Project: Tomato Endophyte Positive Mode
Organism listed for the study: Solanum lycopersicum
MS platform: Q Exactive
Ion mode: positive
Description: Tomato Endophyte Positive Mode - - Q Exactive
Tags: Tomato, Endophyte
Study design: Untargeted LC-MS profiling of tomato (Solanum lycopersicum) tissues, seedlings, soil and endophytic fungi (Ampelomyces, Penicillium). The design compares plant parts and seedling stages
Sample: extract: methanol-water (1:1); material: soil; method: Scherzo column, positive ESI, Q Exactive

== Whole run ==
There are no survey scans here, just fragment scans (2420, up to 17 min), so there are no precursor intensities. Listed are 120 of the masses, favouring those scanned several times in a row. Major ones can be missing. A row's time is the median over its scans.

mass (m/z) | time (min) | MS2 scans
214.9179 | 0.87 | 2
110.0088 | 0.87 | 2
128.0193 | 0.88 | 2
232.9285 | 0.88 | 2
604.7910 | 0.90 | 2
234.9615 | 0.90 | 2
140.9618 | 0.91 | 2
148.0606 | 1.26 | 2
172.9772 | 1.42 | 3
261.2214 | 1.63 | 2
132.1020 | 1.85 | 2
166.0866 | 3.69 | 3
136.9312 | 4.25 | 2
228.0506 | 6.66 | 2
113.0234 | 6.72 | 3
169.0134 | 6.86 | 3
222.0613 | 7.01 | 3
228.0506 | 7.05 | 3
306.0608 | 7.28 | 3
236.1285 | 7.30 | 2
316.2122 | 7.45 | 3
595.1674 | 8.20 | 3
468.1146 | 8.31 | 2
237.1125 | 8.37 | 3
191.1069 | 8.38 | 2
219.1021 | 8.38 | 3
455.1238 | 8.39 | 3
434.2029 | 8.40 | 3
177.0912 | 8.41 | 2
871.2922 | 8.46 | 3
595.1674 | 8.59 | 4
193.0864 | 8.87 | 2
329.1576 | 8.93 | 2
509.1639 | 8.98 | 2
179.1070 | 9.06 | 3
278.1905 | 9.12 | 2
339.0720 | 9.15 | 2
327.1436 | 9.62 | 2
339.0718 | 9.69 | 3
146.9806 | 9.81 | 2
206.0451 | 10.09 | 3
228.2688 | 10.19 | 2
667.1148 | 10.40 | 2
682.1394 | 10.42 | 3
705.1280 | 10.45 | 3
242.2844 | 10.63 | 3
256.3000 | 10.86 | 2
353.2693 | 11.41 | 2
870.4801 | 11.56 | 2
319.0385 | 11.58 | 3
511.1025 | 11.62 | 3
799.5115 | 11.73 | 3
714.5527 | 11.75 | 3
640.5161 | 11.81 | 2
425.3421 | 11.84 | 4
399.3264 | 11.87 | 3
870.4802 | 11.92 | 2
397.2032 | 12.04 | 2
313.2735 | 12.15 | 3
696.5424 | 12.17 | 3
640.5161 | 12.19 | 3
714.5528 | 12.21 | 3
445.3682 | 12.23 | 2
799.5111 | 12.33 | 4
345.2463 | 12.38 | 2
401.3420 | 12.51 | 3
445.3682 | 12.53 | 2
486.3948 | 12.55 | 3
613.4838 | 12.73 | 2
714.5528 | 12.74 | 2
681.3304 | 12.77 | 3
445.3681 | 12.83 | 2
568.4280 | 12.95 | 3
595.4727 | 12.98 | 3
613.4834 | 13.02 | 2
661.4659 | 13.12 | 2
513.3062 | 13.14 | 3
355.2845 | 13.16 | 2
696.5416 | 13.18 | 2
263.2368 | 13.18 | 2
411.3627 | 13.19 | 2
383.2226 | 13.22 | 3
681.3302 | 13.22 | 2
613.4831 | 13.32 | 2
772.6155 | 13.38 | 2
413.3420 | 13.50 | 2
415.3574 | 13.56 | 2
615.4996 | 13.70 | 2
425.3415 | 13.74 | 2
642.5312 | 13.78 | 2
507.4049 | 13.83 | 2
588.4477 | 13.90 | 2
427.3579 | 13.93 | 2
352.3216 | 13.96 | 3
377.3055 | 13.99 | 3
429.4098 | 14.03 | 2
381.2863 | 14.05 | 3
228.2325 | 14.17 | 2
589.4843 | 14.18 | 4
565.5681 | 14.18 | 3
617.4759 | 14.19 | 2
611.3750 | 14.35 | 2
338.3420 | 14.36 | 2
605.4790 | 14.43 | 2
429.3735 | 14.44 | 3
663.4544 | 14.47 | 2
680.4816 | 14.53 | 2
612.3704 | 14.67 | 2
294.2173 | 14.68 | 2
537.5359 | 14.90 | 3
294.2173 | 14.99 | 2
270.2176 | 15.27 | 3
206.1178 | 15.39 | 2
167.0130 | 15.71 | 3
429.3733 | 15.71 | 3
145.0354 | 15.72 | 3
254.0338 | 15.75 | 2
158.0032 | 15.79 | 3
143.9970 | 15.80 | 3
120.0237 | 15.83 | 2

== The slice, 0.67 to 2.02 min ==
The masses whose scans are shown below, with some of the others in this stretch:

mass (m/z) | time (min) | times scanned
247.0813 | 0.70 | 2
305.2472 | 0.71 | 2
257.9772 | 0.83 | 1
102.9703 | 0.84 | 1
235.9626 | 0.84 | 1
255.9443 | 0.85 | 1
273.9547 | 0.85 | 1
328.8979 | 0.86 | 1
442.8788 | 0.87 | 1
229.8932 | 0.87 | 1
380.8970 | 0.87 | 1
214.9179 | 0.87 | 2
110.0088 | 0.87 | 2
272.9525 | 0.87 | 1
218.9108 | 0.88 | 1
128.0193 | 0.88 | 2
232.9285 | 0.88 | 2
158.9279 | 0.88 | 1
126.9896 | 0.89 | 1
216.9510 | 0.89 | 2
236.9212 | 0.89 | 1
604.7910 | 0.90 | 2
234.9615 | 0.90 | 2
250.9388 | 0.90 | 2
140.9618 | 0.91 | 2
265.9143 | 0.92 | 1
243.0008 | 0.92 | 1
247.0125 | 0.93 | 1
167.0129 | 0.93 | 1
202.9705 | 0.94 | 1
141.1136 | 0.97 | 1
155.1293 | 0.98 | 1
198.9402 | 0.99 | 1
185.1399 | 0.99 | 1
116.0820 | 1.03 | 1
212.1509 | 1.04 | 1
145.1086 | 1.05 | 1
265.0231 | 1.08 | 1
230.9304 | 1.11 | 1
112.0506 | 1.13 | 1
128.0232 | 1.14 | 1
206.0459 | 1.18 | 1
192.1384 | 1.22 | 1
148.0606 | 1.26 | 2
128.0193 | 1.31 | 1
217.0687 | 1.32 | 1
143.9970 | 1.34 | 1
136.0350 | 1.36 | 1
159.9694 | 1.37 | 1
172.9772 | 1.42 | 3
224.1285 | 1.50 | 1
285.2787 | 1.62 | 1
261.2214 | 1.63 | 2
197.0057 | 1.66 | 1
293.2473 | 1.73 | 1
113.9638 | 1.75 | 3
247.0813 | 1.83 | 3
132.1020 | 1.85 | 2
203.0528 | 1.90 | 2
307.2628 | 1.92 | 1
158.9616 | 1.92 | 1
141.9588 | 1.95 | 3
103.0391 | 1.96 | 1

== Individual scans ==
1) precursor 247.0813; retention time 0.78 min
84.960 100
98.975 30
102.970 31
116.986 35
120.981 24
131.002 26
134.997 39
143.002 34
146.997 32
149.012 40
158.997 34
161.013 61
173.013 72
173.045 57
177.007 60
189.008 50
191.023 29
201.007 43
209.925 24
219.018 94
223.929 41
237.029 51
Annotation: Composition C10H15O7+; not identified further. A better scan would help confirm this. Some main peaks are unassigned, so the spectrum may be mixed.

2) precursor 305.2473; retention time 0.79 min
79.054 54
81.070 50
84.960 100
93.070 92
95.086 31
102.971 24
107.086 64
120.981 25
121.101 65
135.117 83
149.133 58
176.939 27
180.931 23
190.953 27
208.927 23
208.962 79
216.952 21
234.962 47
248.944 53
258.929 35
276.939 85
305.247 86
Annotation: Composition C20H33O2+; not identified further.

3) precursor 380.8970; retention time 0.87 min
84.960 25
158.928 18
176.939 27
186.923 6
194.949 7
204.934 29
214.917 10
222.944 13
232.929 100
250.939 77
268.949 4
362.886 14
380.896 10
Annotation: Reads as inorganic or metal-containing ion. Estimated probability 0.80.

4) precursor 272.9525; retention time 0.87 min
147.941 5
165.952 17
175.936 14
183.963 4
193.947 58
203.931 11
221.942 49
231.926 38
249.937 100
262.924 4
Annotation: Reads as inorganic or metal-containing ion. Estimated probability 0.80.

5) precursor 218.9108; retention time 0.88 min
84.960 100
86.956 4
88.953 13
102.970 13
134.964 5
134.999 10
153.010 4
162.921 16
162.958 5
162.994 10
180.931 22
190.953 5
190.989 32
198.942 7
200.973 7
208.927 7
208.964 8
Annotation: Reads as inorganic or metal-containing ion. Estimated probability 0.80.

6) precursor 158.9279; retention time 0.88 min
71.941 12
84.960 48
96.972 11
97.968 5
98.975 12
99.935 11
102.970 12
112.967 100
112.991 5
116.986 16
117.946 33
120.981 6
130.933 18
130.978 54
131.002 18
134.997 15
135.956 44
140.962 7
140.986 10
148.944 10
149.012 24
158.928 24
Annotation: Reads as inorganic or metal-containing ion. Estimated probability 0.80.

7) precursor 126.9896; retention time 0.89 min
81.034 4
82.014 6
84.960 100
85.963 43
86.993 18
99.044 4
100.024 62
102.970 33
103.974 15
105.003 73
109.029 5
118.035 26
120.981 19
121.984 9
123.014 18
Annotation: Reads as inorganic or metal-containing ion. A better scan would help confirm this. Estimated probability 0.78.

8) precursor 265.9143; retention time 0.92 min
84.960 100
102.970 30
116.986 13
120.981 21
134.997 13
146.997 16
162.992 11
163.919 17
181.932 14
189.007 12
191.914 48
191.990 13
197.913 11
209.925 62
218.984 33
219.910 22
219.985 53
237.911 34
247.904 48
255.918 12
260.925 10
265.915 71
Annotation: Neutral losses: H2O to 247.904, CH2O2 to 219.910, C2H2O3 to 191.914. No confident formula. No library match.

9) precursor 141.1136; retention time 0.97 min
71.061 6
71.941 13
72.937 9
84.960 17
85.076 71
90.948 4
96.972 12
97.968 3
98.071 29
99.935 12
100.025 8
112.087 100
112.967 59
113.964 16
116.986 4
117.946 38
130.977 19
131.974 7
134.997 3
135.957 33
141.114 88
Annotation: [M+H]+ of C6H12N4; a weak lead is 1,3,5,7-tetrazatricyclo[5.1.1.13,5]decane, C1N2CN1CN1CN(C1)C2 or something close to it.

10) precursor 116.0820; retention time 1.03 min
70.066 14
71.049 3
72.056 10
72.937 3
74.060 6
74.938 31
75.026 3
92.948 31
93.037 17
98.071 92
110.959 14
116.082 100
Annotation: Likely formula C4H9N3O ([M+H]+, ion C4H10N3O+).

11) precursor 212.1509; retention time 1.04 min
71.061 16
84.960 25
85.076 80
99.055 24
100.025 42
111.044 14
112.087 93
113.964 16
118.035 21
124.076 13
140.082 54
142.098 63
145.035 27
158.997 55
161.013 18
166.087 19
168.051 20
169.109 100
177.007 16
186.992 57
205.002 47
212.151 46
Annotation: Likely formula C9H17N5O ([M+H]+, ion C9H18N5O+). Estimated probability 0.84.
Structure candidates for C9H17N5O [M+H]+, most likely first:
  Atraton, CCNc1nc(NC(C)C)nc(OC)n1: 0.10
  none of these: 0.90
Peak formulas, by exact mass:
  71.061 C3H7N2+
  85.076 C4H9N2+
  99.055 C4H7N2O+
  112.087 C5H10N3+
  124.076 C7H10NO+
  140.082 C6H10N3O+
  142.098 C6H12N3O+
  169.109 C7H13N4O+
  212.151 C9H18N5O+ precursor

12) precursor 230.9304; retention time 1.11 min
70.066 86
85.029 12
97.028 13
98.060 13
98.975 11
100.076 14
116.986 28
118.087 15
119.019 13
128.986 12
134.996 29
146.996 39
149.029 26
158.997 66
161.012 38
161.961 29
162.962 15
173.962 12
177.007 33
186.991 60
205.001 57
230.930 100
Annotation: No confident formula. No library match.

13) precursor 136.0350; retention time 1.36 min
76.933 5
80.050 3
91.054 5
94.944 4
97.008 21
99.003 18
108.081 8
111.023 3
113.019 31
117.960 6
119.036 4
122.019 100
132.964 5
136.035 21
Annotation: Small ions: 91.054 C7H7+. No confident formula. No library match.

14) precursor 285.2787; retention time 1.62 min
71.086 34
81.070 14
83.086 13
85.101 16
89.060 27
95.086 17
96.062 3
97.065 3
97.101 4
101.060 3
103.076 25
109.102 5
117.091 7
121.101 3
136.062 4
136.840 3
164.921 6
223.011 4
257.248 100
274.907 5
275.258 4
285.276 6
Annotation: Likely ethyl hexadecanoate, CCCCCCCCCCCCCCCC(=O)OCC or a close isomer (C18H36O2, [M+H]+). Estimated probability 0.72. Class: Fatty Acyls.
Peak formulas, by exact mass:
  71.086 C5H11+
  81.070 C6H9+
  83.086 C6H11+
  85.101 C6H13+
  95.086 C7H11+
  97.101 C7H13+
  103.076 C5H11O2+
  109.102 C8H13+
  117.091 C6H13O2+
  257.248 C16H33O2+
  285.276 C18H37O2+ precursor

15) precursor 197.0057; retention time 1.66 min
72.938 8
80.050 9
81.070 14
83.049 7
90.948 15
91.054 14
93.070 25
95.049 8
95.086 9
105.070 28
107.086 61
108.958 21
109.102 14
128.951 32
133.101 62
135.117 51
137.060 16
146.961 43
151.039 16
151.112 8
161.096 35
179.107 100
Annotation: Best ion formula, uncertain: C6H6NaO6+. Some main peaks are unassigned, so the spectrum may be mixed.

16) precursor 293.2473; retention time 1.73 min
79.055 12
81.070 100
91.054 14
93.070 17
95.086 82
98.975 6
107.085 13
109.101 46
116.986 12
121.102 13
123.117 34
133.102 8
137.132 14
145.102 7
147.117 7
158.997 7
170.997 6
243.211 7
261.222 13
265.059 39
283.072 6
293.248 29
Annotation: A weak lead: FA 18:3 methyl ester, C19H32O2, [M+H]+. Estimated probability 0.57.
Peak formulas, by exact mass:
  79.055 C6H7+
  81.070 C6H9+
  91.054 C7H7+
  93.070 C7H9+
  95.086 C7H11+
  107.085 C8H11+
  109.101 C8H13+
  121.102 C9H13+
  123.117 C9H15+
  133.102 C10H13+
  137.132 C10H17+
  145.102 C11H13+
  147.117 C11H15+
  243.211 C18H27+
  261.222 C18H29O+
  293.248 C19H33O2+ precursor

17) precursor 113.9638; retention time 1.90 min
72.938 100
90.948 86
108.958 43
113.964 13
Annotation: Reads as iron adduct ion (FeC2H4NO+). Estimated probability 0.97.

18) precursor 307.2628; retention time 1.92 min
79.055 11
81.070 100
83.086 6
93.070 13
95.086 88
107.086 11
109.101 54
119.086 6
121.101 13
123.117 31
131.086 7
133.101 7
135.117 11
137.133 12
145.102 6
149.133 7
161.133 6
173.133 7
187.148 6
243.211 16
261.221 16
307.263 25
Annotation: Likely formula C20H34O2 ([M+H]+, ion C20H35O2+). Estimated probability 0.97. Class: Fatty Acyls.
Peak formulas, by exact mass:
  79.055 C6H7+
  81.070 C6H9+
  83.086 C6H11+
  93.070 C7H9+
  95.086 C7H11+
  107.086 C8H11+
  109.101 C8H13+
  119.086 C9H11+
  121.101 C9H13+
  123.117 C9H15+
  131.086 C10H11+
  133.101 C10H13+
  135.117 C10H15+
  137.133 C10H17+
  145.102 C11H13+
  149.133 C11H17+
  161.133 C12H17+
  243.211 C18H27+
  261.221 C18H29O+
  307.263 C20H35O2+ precursor

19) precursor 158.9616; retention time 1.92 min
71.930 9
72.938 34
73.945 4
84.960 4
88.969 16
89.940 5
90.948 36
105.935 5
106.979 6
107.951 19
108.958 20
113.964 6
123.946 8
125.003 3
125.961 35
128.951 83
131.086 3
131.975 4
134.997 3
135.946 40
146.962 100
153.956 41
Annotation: Reads as salt cluster ion. Estimated probability 0.80.

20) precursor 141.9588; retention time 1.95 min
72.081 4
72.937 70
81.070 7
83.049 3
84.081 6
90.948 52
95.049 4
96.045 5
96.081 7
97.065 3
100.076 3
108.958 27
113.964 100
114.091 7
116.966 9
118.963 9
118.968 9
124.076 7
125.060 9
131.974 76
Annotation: Reads as inorganic or metal-containing ion. Estimated probability 0.80.

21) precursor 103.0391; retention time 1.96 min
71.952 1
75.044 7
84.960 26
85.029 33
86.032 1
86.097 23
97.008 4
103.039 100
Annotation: Neutral losses: H2O to 85.029, CO to 75.044. Small ions: 85.029 C4H5O2+, 75.044 C3H7O2+. No confident formula. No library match.

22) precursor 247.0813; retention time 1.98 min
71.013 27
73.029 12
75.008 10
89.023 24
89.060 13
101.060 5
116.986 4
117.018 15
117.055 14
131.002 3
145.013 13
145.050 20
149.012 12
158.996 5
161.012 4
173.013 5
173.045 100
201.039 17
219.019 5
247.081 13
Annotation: Likely formula C10H14O7 ([M+H]+, ion C10H15O7+). Estimated probability 0.83.
Structure candidates for C10H14O7 [M+H]+, most likely first:
  diethyl 5-oxo-1,4-dioxane-2,3-dicarboxylate, CCOC(=O)C1OCC(=O)OC1C(=O)OCC: 0.14
  none of these: 0.86
Peak formulas, by exact mass:
  71.013 C3H3O2+
  73.029 C3H5O2+
  75.008 C2H3O3+
  89.023 C3H5O3+
  89.060 C4H9O2+
  101.060 C5H9O2+
  117.018 C4H5O4+
  117.055 C5H9O3+
  145.013 C5H5O5+
  145.050 C6H9O4+
  173.045 C7H9O5+
  201.039 C8H9O6+
  247.081 C10H15O7+ precursor

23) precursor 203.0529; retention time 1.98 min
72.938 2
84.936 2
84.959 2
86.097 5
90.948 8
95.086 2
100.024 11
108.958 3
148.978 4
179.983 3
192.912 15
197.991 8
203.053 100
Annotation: No confident formula. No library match.

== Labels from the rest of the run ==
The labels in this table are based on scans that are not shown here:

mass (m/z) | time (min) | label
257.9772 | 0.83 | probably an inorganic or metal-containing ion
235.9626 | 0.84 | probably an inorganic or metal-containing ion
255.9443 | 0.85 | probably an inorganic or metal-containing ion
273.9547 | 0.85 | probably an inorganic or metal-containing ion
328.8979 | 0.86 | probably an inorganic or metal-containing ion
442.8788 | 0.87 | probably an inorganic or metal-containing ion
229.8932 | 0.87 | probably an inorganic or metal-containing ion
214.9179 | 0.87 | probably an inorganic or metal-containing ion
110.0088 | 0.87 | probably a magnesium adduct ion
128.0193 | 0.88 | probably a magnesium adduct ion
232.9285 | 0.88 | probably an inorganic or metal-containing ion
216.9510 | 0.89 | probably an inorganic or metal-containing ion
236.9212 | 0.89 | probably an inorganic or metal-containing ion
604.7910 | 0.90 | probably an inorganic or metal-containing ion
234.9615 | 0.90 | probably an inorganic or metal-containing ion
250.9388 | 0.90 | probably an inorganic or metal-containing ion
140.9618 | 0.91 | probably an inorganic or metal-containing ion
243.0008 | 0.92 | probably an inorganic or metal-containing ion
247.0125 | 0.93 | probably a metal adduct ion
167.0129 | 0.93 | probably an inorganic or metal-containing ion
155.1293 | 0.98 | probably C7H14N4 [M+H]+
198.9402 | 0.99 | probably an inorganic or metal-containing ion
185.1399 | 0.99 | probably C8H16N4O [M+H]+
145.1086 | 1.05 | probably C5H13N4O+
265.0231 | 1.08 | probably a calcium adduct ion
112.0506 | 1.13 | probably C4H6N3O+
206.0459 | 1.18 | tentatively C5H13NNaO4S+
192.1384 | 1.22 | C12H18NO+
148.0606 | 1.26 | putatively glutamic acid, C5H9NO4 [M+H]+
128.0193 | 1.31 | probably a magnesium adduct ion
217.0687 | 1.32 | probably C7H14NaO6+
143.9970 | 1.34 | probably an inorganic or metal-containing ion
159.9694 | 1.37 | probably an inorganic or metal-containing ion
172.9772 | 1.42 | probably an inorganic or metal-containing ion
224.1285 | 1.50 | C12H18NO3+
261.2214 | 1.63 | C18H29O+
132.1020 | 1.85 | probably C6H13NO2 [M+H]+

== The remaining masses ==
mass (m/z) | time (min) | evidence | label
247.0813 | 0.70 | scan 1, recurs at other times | probably C10H15O7+ (the spectrum may be mixed) (perhaps background, or a peak's tail)
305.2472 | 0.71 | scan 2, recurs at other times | probably C20H33O2+ (perhaps background, or a peak's tail)
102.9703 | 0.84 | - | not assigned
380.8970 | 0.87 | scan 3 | probably an inorganic or metal-containing ion
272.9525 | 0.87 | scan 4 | probably an inorganic or metal-containing ion
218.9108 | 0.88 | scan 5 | probably an inorganic or metal-containing ion
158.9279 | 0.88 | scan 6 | probably an inorganic or metal-containing ion
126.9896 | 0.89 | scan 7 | probably an inorganic or metal-containing ion
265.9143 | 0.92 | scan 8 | not assigned
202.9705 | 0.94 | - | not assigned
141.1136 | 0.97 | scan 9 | tentatively 1,3,5,7-tetrazatricyclo[5.1.1.13,5]decane or an isomer, C6H12N4 [M+H]+, usually a lab contaminant
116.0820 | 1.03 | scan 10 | probably C4H9N3O [M+H]+
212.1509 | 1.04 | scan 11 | probably C9H17N5O [M+H]+
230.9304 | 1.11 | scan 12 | not assigned
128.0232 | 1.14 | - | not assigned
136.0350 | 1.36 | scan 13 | not assigned
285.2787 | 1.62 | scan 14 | likely ethyl hexadecanoate or an isomer, C18H36O2 [M+H]+
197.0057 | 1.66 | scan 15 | tentatively C6H6NaO6+ (the spectrum may be mixed)
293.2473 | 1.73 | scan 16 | tentatively FA 18:3 methyl ester, C19H32O2 [M+H]+
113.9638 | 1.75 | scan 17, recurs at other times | probably an iron adduct ion (perhaps background, or a peak's tail)
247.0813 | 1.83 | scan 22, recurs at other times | probably C10H14O7 [M+H]+ (perhaps background, or a peak's tail)
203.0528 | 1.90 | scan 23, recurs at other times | not assigned (perhaps background, or a peak's tail)
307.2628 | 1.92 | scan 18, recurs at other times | probably C20H34O2 [M+H]+ (perhaps background, or a peak's tail)
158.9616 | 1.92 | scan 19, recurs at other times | probably a salt cluster ion (perhaps background, or a peak's tail)
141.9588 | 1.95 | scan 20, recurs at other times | probably an inorganic or metal-containing ion (perhaps background, or a peak's tail)
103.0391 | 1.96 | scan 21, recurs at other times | not assigned (perhaps background, or a peak's tail)